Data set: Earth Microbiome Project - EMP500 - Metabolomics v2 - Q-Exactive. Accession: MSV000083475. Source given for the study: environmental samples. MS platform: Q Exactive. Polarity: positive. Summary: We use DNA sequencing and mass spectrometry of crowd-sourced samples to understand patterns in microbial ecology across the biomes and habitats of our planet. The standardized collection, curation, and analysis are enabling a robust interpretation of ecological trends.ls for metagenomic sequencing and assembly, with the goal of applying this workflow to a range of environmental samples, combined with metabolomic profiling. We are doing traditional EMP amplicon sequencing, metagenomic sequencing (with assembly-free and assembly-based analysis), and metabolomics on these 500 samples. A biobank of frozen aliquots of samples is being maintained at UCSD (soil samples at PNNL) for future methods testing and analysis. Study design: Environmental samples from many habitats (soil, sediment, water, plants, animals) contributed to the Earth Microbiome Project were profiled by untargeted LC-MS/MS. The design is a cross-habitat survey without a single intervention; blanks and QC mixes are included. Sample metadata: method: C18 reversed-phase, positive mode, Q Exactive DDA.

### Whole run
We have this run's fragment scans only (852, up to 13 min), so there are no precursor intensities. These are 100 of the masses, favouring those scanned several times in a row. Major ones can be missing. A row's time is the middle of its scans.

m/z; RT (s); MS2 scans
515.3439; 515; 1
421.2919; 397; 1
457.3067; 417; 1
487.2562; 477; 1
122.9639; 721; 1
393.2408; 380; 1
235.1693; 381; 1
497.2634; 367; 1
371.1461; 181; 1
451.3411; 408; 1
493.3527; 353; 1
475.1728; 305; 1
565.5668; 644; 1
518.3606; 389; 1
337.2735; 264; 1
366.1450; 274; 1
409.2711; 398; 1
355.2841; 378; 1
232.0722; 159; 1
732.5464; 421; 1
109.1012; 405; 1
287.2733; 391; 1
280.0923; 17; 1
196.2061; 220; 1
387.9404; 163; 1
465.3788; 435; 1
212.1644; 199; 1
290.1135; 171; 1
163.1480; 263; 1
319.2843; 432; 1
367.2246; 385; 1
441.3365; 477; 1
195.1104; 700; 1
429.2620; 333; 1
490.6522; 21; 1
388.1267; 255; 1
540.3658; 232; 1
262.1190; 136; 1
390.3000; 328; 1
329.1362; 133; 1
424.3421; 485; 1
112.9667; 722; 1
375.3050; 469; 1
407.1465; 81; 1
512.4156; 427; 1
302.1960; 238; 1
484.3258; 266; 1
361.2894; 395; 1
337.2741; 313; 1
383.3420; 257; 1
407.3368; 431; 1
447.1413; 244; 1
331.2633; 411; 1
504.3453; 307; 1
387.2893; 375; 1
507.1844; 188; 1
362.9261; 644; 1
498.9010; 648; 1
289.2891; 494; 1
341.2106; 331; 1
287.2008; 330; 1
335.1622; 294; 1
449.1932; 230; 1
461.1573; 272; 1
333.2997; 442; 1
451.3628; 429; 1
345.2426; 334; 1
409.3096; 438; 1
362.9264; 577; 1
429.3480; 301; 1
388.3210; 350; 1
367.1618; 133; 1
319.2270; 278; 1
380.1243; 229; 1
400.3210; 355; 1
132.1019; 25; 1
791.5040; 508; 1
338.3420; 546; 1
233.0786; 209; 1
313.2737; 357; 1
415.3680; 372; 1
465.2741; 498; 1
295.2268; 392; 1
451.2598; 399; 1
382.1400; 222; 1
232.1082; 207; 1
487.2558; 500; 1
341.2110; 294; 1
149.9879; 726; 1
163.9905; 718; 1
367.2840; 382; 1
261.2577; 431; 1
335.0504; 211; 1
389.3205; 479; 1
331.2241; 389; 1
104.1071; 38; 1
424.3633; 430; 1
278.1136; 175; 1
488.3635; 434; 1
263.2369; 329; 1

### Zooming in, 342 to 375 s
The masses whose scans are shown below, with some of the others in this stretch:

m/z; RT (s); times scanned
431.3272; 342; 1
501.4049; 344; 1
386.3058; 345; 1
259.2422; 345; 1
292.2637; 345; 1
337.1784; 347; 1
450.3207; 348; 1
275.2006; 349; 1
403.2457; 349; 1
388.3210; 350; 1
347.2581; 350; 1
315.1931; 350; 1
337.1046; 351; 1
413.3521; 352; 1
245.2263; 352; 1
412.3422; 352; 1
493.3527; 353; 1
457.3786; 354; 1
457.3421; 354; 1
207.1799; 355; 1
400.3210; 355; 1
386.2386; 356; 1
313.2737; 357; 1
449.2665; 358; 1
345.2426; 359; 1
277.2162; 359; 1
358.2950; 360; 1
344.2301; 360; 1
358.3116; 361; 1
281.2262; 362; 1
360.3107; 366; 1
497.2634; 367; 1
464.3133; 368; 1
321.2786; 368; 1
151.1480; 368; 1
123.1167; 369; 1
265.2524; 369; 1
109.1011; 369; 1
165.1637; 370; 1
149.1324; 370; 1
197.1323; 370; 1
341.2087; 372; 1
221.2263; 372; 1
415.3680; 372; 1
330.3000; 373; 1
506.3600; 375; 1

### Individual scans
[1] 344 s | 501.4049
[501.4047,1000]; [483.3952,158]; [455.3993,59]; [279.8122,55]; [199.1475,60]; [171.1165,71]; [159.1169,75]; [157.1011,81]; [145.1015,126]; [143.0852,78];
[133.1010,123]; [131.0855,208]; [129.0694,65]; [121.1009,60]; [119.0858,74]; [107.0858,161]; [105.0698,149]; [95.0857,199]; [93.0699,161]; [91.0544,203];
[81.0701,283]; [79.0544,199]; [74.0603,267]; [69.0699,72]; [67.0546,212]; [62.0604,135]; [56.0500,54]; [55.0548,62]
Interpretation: Best ion formula, uncertain: C31H53N2O3+.
Peak assignments:
- m/z 501.4047 C31H53N2O3+ precursor
- m/z 483.3952 C31H51N2O2+ loss of H2O
- m/z 455.3993 C30H51N2O+ loss of CH2O2
- m/z 199.1475 C15H19+
- m/z 171.1165 C13H15+
- m/z 159.1169 C12H15+
- m/z 157.1011 C12H13+
- m/z 145.1015 C11H13+
- m/z 143.0852 C11H11+
- m/z 133.1010 C10H13+
- m/z 131.0855 C10H11+
- m/z 129.0694 C10H9+
- m/z 119.0858 C9H11+
- m/z 107.0858 C8H11+
- m/z 105.0698 C8H9+
- m/z 95.0857 C7H11+
- m/z 93.0699 C7H9+
- m/z 91.0544 C7H7+
- m/z 81.0701 C6H9+
- m/z 79.0544 C6H7+
- m/z 74.0603 C3H8NO+
- m/z 69.0699 C5H9+
- m/z 67.0546 C5H7+
- m/z 62.0604 C2H8NO+
- m/z 56.0500 C3H6N+
- m/z 55.0548 C4H7+

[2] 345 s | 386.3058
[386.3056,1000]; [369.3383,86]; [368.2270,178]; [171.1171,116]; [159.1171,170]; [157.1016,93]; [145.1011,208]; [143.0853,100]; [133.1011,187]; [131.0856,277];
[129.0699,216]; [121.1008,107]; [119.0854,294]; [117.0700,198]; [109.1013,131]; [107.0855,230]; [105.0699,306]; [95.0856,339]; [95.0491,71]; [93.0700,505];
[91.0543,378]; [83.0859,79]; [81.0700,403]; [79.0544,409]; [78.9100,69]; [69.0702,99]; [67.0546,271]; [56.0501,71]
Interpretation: Ion formula C25H40NO2+; adduct and structure open.
Peak assignments:
- m/z 386.3056 C25H40NO2+ precursor
- m/z 171.1171 C13H15+
- m/z 159.1171 C12H15+
- m/z 157.1016 C12H13+
- m/z 145.1011 C11H13+
- m/z 143.0853 C11H11+
- m/z 133.1011 C10H13+
- m/z 131.0856 C10H11+
- m/z 129.0699 C10H9+
- m/z 119.0854 C9H11+
- m/z 117.0700 C9H9+
- m/z 109.1013 C8H13+
- m/z 107.0855 C8H11+
- m/z 105.0699 C8H9+
- m/z 95.0856 C7H11+
- m/z 95.0491 C6H7O+
- m/z 93.0700 C7H9+
- m/z 91.0543 C7H7+
- m/z 83.0859 C6H11+
- m/z 81.0700 C6H9+
- m/z 79.0544 C6H7+
- m/z 69.0702 C5H9+
- m/z 67.0546 C5H7+
- m/z 56.0501 C3H6N+

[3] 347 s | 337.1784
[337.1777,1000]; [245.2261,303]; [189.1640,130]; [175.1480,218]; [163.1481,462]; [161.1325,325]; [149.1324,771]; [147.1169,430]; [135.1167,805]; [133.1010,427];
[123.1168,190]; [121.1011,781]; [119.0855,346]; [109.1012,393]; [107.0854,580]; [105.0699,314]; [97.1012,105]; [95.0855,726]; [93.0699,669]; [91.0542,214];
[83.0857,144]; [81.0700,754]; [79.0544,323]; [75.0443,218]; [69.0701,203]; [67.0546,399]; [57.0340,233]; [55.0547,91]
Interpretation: Ion C17H30KO4+; neutral C17H30O4, RDBE 3; structure open.
Peak assignments:
- m/z 337.1777 C17H30KO4+ precursor
- m/z 189.1640 C14H21+
- m/z 175.1480 C13H19+
- m/z 163.1481 C12H19+
- m/z 161.1325 C12H17+
- m/z 149.1324 C11H17+
- m/z 147.1169 C11H15+
- m/z 135.1167 C10H15+
- m/z 133.1010 C10H13+
- m/z 123.1168 C9H15+
- m/z 119.0855 C9H11+
- m/z 109.1012 C8H13+
- m/z 107.0854 C8H11+
- m/z 105.0699 C8H9+
- m/z 97.1012 C7H13+
- m/z 95.0855 C7H11+
- m/z 93.0699 C7H9+
- m/z 91.0542 C7H7+
- m/z 83.0857 C6H11+
- m/z 81.0700 C6H9+
- m/z 79.0544 C6H7+
- m/z 75.0443 C3H7O2+
- m/z 69.0701 C5H9+
- m/z 67.0546 C5H7+
- m/z 57.0340 C3H5O+
- m/z 55.0547 C4H7+

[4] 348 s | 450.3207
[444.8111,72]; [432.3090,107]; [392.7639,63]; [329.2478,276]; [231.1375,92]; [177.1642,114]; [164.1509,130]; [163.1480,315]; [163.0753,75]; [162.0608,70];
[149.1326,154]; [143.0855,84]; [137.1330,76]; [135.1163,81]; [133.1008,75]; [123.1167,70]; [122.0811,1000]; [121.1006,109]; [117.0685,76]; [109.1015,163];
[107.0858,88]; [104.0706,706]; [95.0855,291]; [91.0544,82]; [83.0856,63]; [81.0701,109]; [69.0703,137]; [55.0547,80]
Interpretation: Ion formula C26H44NO5+; adduct and structure open.
Peak assignments:
- m/z 329.2478 C22H33O2+
- m/z 231.1375 C15H19O2+
- m/z 177.1642 C13H21+
- m/z 163.1480 C12H19+
- m/z 163.0753 C10H11O2+
- m/z 149.1326 C11H17+
- m/z 143.0855 C11H11+
- m/z 137.1330 C10H17+
- m/z 135.1163 C10H15+
- m/z 133.1008 C10H13+
- m/z 123.1167 C9H15+
- m/z 122.0811 C4H12NO3+
- m/z 109.1015 C8H13+
- m/z 107.0858 C8H11+
- m/z 104.0706 C4H10NO2+
- m/z 95.0855 C7H11+
- m/z 91.0544 C7H7+
- m/z 83.0856 C6H11+
- m/z 81.0701 C6H9+
- m/z 69.0703 C5H9+
- m/z 55.0547 C4H7+

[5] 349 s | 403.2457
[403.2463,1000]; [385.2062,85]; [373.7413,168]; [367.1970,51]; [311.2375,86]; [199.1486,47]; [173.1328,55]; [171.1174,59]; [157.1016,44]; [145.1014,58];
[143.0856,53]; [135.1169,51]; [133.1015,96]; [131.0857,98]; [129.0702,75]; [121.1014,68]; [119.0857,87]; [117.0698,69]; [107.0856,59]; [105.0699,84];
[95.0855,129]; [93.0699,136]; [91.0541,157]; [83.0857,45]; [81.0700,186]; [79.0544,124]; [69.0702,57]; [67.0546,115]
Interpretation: C22H36NaO5+; most likely C22H36O5 as [M+Na]+. No structure assigned.
Peak assignments:
- m/z 403.2463 C22H36NaO5+ precursor
- m/z 311.2375 C22H31O+
- m/z 199.1486 C15H19+
- m/z 173.1328 C13H17+
- m/z 171.1174 C13H15+
- m/z 157.1016 C12H13+
- m/z 145.1014 C11H13+
- m/z 143.0856 C11H11+
- m/z 135.1169 C10H15+
- m/z 133.1015 C10H13+
- m/z 131.0857 C10H11+
- m/z 129.0702 C10H9+
- m/z 119.0857 C9H11+
- m/z 117.0698 C9H9+
- m/z 107.0856 C8H11+
- m/z 105.0699 C8H9+
- m/z 95.0855 C7H11+
- m/z 93.0699 C7H9+
- m/z 91.0541 C7H7+
- m/z 83.0857 C6H11+
- m/z 81.0700 C6H9+
- m/z 79.0544 C6H7+
- m/z 69.0702 C5H9+
- m/z 67.0546 C5H7+

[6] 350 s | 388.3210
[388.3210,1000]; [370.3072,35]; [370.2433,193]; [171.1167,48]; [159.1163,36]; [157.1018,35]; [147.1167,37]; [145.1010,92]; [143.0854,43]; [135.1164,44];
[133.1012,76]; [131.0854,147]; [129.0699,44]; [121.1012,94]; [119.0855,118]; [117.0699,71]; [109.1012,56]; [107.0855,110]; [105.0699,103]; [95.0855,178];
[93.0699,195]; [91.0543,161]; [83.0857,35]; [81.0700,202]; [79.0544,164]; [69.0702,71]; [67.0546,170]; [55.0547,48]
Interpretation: Ion formula C25H42NO2+; adduct and structure open.
Peak assignments:
- m/z 388.3210 C25H42NO2+ precursor
- m/z 171.1167 C13H15+
- m/z 159.1163 C12H15+
- m/z 157.1018 C12H13+
- m/z 147.1167 C11H15+
- m/z 145.1010 C11H13+
- m/z 143.0854 C11H11+
- m/z 135.1164 C10H15+
- m/z 133.1012 C10H13+
- m/z 131.0854 C10H11+
- m/z 129.0699 C10H9+
- m/z 119.0855 C9H11+
- m/z 117.0699 C9H9+
- m/z 109.1012 C8H13+
- m/z 107.0855 C8H11+
- m/z 105.0699 C8H9+
- m/z 95.0855 C7H11+
- m/z 93.0699 C7H9+
- m/z 91.0543 C7H7+
- m/z 83.0857 C6H11+
- m/z 81.0700 C6H9+
- m/z 79.0544 C6H7+
- m/z 69.0702 C5H9+
- m/z 67.0546 C5H7+
- m/z 55.0547 C4H7+

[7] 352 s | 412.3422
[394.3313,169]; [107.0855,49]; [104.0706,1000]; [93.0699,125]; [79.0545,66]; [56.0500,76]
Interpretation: Ion formula C24H46NO4+; adduct and structure open.
Peak assignments:
- m/z 394.3313 C24H44NO3+ loss of H2O
- m/z 107.0855 C8H11+
- m/z 104.0706 C4H10NO2+
- m/z 93.0699 C7H9+
- m/z 79.0545 C6H7+
- m/z 56.0500 C3H6N+

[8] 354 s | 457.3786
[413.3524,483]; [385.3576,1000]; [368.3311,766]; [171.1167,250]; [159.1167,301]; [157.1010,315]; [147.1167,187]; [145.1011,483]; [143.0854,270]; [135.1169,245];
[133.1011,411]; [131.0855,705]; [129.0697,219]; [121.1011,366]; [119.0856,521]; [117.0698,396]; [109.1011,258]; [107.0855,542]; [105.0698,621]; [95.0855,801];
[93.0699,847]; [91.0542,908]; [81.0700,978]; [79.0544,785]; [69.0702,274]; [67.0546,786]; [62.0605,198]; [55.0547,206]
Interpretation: Formula C29H48N2O2 ([M+H]+), rings plus double bonds: 7. No structure assigned.
Peak assignments:
- m/z 413.3524 C27H45N2O+ loss of C2H4O
- m/z 385.3576 C26H45N2+ loss of C3H4O2
- m/z 368.3311 C26H42N+ loss of C3H7NO2
- m/z 171.1167 C13H15+
- m/z 159.1167 C12H15+
- m/z 157.1010 C12H13+
- m/z 147.1167 C11H15+
- m/z 145.1011 C11H13+
- m/z 143.0854 C11H11+
- m/z 135.1169 C10H15+
- m/z 133.1011 C10H13+
- m/z 131.0855 C10H11+
- m/z 129.0697 C10H9+
- m/z 119.0856 C9H11+
- m/z 117.0698 C9H9+
- m/z 109.1011 C8H13+
- m/z 107.0855 C8H11+
- m/z 105.0698 C8H9+
- m/z 95.0855 C7H11+
- m/z 93.0699 C7H9+
- m/z 91.0542 C7H7+
- m/z 81.0700 C6H9+
- m/z 79.0544 C6H7+
- m/z 69.0702 C5H9+
- m/z 67.0546 C5H7+
- m/z 62.0605 C2H8NO+
- m/z 55.0547 C4H7+

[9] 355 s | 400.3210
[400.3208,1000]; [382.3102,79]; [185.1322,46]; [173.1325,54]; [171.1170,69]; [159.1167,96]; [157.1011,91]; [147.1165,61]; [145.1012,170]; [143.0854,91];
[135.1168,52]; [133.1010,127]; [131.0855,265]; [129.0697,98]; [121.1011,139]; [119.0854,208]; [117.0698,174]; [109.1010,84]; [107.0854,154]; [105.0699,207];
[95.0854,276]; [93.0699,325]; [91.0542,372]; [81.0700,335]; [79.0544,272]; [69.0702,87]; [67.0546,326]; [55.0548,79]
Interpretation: Best ion formula, uncertain: C26H42NO2+.
Peak assignments:
- m/z 400.3208 C26H42NO2+ precursor
- m/z 382.3102 C26H40NO+ loss of H2O
- m/z 185.1322 C14H17+
- m/z 173.1325 C13H17+
- m/z 171.1170 C13H15+
- m/z 159.1167 C12H15+
- m/z 157.1011 C12H13+
- m/z 147.1165 C11H15+
- m/z 145.1012 C11H13+
- m/z 143.0854 C11H11+
- m/z 135.1168 C10H15+
- m/z 133.1010 C10H13+
- m/z 131.0855 C10H11+
- m/z 129.0697 C10H9+
- m/z 119.0854 C9H11+
- m/z 117.0698 C9H9+
- m/z 109.1010 C8H13+
- m/z 107.0854 C8H11+
- m/z 105.0699 C8H9+
- m/z 95.0854 C7H11+
- m/z 93.0699 C7H9+
- m/z 91.0542 C7H7+
- m/z 81.0700 C6H9+
- m/z 79.0544 C6H7+
- m/z 69.0702 C5H9+
- m/z 67.0546 C5H7+
- m/z 55.0548 C4H7+

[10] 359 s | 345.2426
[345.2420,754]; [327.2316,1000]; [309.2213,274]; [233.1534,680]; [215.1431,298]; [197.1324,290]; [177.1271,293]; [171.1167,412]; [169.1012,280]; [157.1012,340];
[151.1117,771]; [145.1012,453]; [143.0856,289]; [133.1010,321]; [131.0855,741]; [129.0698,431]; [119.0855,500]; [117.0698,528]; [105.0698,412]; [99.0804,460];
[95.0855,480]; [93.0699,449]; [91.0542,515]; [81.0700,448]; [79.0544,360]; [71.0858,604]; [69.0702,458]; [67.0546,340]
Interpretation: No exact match. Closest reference: FA 20:5;O ([M+H-H2O]+ 301.2162), shifted by +44.0262 (+C2H4O). That gives C22H33O3+. The link is tentative.
Peak assignments:
- m/z 345.2420 C22H33O3+ precursor
- m/z 327.2316 C22H31O2+ loss of H2O
- m/z 309.2213 C22H29O+ loss of 2 H2O
- m/z 215.1431 C15H19O+
- m/z 197.1324 C15H17+
- m/z 177.1271 C12H17O+
- m/z 171.1167 C13H15+
- m/z 169.1012 C13H13+
- m/z 157.1012 C12H13+
- m/z 151.1117 C10H15O+
- m/z 145.1012 C11H13+
- m/z 143.0856 C11H11+
- m/z 133.1010 C10H13+
- m/z 131.0855 C10H11+
- m/z 129.0698 C10H9+
- m/z 119.0855 C9H11+
- m/z 117.0698 C9H9+
- m/z 105.0698 C8H9+
- m/z 99.0804 C6H11O+
- m/z 95.0855 C7H11+
- m/z 93.0699 C7H9+
- m/z 91.0542 C7H7+
- m/z 81.0700 C6H9+
- m/z 79.0544 C6H7+
- m/z 69.0702 C5H9+
- m/z 67.0546 C5H7+

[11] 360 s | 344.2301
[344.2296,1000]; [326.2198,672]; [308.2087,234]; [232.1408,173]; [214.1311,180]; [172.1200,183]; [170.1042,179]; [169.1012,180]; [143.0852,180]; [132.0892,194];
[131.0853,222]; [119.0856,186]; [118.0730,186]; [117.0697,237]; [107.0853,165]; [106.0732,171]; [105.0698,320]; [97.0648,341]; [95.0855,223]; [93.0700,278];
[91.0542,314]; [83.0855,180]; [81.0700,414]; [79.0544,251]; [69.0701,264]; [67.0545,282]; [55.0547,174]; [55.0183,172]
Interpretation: Ion formula C22H31O3+; adduct and structure open. What was isolated is the M+1 isotope of that ion.

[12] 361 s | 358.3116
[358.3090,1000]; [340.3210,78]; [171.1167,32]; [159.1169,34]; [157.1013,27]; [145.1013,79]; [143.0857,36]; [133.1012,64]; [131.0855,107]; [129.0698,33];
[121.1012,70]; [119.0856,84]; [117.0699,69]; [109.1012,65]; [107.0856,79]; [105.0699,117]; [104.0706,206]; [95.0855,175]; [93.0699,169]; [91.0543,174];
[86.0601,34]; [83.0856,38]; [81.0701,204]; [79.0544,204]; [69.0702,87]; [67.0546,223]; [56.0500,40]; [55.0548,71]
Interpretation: C24H40NO+; most likely C24H39NO as [M+H]+. No structure assigned.
Peak assignments:
- m/z 358.3090 C24H40NO+ precursor
- m/z 171.1167 C13H15+
- m/z 159.1169 C12H15+
- m/z 157.1013 C12H13+
- m/z 145.1013 C11H13+
- m/z 143.0857 C11H11+
- m/z 133.1012 C10H13+
- m/z 131.0855 C10H11+
- m/z 129.0698 C10H9+
- m/z 119.0856 C9H11+
- m/z 117.0699 C9H9+
- m/z 109.1012 C8H13+
- m/z 107.0856 C8H11+
- m/z 105.0699 C8H9+
- m/z 95.0855 C7H11+
- m/z 93.0699 C7H9+
- m/z 91.0543 C7H7+
- m/z 86.0601 C4H8NO+
- m/z 83.0856 C6H11+
- m/z 81.0701 C6H9+
- m/z 79.0544 C6H7+
- m/z 69.0702 C5H9+
- m/z 67.0546 C5H7+
- m/z 56.0500 C3H6N+
- m/z 55.0548 C4H7+

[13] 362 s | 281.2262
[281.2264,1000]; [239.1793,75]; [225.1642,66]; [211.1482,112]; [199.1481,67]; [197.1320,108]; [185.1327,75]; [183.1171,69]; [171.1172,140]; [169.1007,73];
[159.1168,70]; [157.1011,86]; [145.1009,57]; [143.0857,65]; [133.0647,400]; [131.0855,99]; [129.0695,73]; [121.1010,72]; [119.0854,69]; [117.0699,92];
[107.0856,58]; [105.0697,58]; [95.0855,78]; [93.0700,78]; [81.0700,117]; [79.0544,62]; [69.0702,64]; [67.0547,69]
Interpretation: Ion formula C21H29+; adduct and structure open. This scan alone may not settle the call.
Peak assignments:
- m/z 281.2264 C21H29+ precursor
- m/z 239.1793 C18H23+ loss of C3H6
- m/z 225.1642 C17H21+ loss of C4H8
- m/z 211.1482 C16H19+ loss of C5H10
- m/z 199.1481 C15H19+ loss of C6H10
- m/z 197.1320 C15H17+ loss of C6H12
- m/z 185.1327 C14H17+ loss of C7H12
- m/z 183.1171 C14H15+ loss of C7H14
- m/z 171.1172 C13H15+
- m/z 169.1007 C13H13+
- m/z 159.1168 C12H15+
- m/z 157.1011 C12H13+
- m/z 145.1009 C11H13+
- m/z 143.0857 C11H11+
- m/z 131.0855 C10H11+
- m/z 129.0695 C10H9+
- m/z 119.0854 C9H11+
- m/z 117.0699 C9H9+
- m/z 107.0856 C8H11+
- m/z 105.0697 C8H9+
- m/z 95.0855 C7H11+
- m/z 93.0700 C7H9+
- m/z 81.0700 C6H9+
- m/z 79.0544 C6H7+
- m/z 69.0702 C5H9+
- m/z 67.0547 C5H7+

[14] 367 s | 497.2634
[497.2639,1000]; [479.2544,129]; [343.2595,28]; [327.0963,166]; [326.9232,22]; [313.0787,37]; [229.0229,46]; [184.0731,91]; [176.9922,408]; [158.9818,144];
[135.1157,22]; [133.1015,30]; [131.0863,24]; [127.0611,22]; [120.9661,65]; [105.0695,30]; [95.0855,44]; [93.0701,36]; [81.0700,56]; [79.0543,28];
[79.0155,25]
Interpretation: By mass alone: 133.1015 C10H13+, 105.0695 C8H9+, 95.0855 C7H11+, 93.0701 C7H9+, 81.0700 C6H9+, 79.0543 C6H7+. Formula: undetermined. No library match.

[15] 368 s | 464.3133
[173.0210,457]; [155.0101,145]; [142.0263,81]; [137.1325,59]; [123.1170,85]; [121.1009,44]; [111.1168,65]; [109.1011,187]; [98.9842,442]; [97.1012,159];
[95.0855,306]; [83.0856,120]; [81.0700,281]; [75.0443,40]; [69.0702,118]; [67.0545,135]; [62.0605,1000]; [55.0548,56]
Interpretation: A weak lead: LPE O-18:2, C23H46NO6P, [M+H]+.
Peak assignments:
- m/z 173.0210 C3H10O6P+
- m/z 155.0101 C3H8O5P+
- m/z 142.0263 C2H9NO4P+
- m/z 137.1325 C10H17+
- m/z 123.1170 C9H15+
- m/z 111.1168 C8H15+
- m/z 109.1011 C8H13+
- m/z 98.9842 H4O4P+
- m/z 97.1012 C7H13+
- m/z 95.0855 C7H11+
- m/z 83.0856 C6H11+
- m/z 81.0700 C6H9+
- m/z 75.0443 C3H7O2+
- m/z 69.0702 C5H9+
- m/z 67.0545 C5H7+
- m/z 62.0605 C2H8NO+
- m/z 55.0548 C4H7+

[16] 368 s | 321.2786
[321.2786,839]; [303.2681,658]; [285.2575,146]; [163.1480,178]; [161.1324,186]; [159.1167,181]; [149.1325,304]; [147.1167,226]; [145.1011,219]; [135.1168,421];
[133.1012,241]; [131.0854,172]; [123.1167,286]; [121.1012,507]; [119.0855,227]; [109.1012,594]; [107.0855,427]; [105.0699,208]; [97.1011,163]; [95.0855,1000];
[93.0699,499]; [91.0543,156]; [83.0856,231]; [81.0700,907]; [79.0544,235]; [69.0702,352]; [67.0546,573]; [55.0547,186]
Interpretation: A weak lead: FA 21:3, C21H36O2, [M+H]+.
Peak assignments:
- m/z 321.2786 C21H37O2+ precursor
- m/z 303.2681 C21H35O+ loss of H2O
- m/z 285.2575 C21H33+ loss of 2 H2O
- m/z 163.1480 C12H19+
- m/z 161.1324 C12H17+
- m/z 159.1167 C12H15+
- m/z 149.1325 C11H17+
- m/z 147.1167 C11H15+
- m/z 145.1011 C11H13+
- m/z 135.1168 C10H15+
- m/z 133.1012 C10H13+
- m/z 131.0854 C10H11+
- m/z 123.1167 C9H15+
- m/z 119.0855 C9H11+
- m/z 109.1012 C8H13+
- m/z 107.0855 C8H11+
- m/z 105.0699 C8H9+
- m/z 97.1011 C7H13+
- m/z 95.0855 C7H11+
- m/z 93.0699 C7H9+
- m/z 91.0543 C7H7+
- m/z 83.0856 C6H11+
- m/z 81.0700 C6H9+
- m/z 79.0544 C6H7+
- m/z 69.0702 C5H9+
- m/z 67.0546 C5H7+
- m/z 55.0547 C4H7+

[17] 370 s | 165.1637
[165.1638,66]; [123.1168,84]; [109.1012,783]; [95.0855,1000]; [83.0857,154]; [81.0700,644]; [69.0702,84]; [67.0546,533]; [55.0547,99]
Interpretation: Ion formula C12H21+; adduct and structure open.
Candidates for C12H22O [M+H-H2O]+, with the chance of each:
- 0.06 Geosmin, CC1CCCC2(C)CCCCC12O
- 0.06 dodeca-3,5-dien-2-ol, CCCCCCC=CC=CC(C)O
- 0.03 CCC=CC=CC(O)CCCCC (in silico)
- 0.85 something else
Peak assignments:
- m/z 165.1638 C12H21+ precursor
- m/z 123.1168 C9H15+ loss of C3H6
- m/z 109.1012 C8H13+ loss of C4H8
- m/z 95.0855 C7H11+ loss of C5H10
- m/z 83.0857 C6H11+ loss of C6H10
- m/z 81.0700 C6H9+ loss of C6H12
- m/z 69.0702 C5H9+ loss of C7H12
- m/z 67.0546 C5H7+ loss of C7H14
- m/z 55.0547 C4H7+

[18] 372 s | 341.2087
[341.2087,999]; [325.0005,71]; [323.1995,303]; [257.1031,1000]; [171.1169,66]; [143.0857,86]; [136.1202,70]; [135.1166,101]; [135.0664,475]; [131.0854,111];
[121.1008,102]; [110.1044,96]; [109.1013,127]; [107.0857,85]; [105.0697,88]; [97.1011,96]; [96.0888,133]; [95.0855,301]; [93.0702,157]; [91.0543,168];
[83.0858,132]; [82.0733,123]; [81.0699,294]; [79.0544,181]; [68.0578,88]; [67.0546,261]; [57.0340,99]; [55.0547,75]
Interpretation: Best ion formula, uncertain: C20H30NaO3+.

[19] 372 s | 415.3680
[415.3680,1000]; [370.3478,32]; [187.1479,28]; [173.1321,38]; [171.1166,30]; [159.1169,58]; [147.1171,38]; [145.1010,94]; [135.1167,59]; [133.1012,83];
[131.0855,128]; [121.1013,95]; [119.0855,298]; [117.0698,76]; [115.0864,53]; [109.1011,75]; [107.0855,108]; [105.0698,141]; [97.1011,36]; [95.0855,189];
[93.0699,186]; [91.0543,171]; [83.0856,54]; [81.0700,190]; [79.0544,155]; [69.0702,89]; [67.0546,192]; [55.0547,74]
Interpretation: Best ion formula, uncertain: C27H47N2O+. This ion alone may not settle the call.
Peak assignments:
- m/z 415.3680 C27H47N2O+ precursor
- m/z 370.3478 C26H44N+ loss of CH3NO
- m/z 187.1479 C14H19+
- m/z 173.1321 C13H17+
- m/z 171.1166 C13H15+
- m/z 159.1169 C12H15+
- m/z 147.1171 C11H15+
- m/z 145.1010 C11H13+
- m/z 135.1167 C10H15+
- m/z 133.1012 C10H13+
- m/z 131.0855 C10H11+
- m/z 119.0855 C9H11+
- m/z 117.0698 C9H9+
- m/z 115.0864 C5H11N2O+
- m/z 109.1011 C8H13+
- m/z 107.0855 C8H11+
- m/z 105.0698 C8H9+
- m/z 97.1011 C7H13+
- m/z 95.0855 C7H11+
- m/z 93.0699 C7H9+
- m/z 91.0543 C7H7+
- m/z 83.0856 C6H11+
- m/z 81.0700 C6H9+
- m/z 79.0544 C6H7+
- m/z 69.0702 C5H9+
- m/z 67.0546 C5H7+
- m/z 55.0547 C4H7+

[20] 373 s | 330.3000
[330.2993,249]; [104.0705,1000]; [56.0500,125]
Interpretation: Best ion formula, uncertain: C19H40NO3+.
Peak assignments:
- m/z 330.2993 C19H40NO3+ precursor
- m/z 104.0705 C4H10NO2+
- m/z 56.0500 C3H6N+

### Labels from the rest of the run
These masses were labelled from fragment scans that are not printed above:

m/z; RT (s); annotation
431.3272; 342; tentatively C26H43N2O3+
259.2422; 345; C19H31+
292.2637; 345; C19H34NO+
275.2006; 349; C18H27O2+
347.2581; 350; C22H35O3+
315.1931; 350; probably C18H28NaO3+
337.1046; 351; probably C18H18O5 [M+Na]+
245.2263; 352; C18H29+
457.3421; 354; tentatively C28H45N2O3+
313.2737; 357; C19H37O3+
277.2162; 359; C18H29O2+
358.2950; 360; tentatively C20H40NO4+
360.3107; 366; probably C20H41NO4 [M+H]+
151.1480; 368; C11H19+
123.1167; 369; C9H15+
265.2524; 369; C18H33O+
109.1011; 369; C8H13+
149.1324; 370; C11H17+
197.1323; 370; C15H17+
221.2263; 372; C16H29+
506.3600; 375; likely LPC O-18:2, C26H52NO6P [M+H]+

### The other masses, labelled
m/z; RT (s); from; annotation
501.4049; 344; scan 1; tentatively C31H53N2O3+
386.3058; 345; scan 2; C25H40NO2+
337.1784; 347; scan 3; C17H30KO4+
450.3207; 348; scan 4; C26H44NO5+
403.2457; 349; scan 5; probably C22H36O5 [M+Na]+
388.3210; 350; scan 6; C25H42NO2+
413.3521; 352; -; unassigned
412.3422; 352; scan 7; C24H46NO4+
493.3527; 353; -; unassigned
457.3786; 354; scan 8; probably C29H48N2O2 [M+H]+
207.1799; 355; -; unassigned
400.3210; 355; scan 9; tentatively C26H42NO2+
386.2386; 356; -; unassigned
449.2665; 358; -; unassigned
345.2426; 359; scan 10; C22H33O3+
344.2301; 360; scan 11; perhaps an isotope peak of C22H31O3+
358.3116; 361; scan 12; probably C24H39NO [M+H]+
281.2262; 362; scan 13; probably C21H29+
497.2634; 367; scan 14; unassigned
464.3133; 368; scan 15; tentatively LPE O-18:2, C23H46NO6P [M+H]+
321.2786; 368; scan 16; tentatively FA 21:3, C21H36O2 [M+H]+
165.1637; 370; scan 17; C12H21+
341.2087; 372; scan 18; tentatively C20H30NaO3+
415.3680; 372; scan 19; tentatively C27H47N2O+
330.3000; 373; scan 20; tentatively C19H40NO3+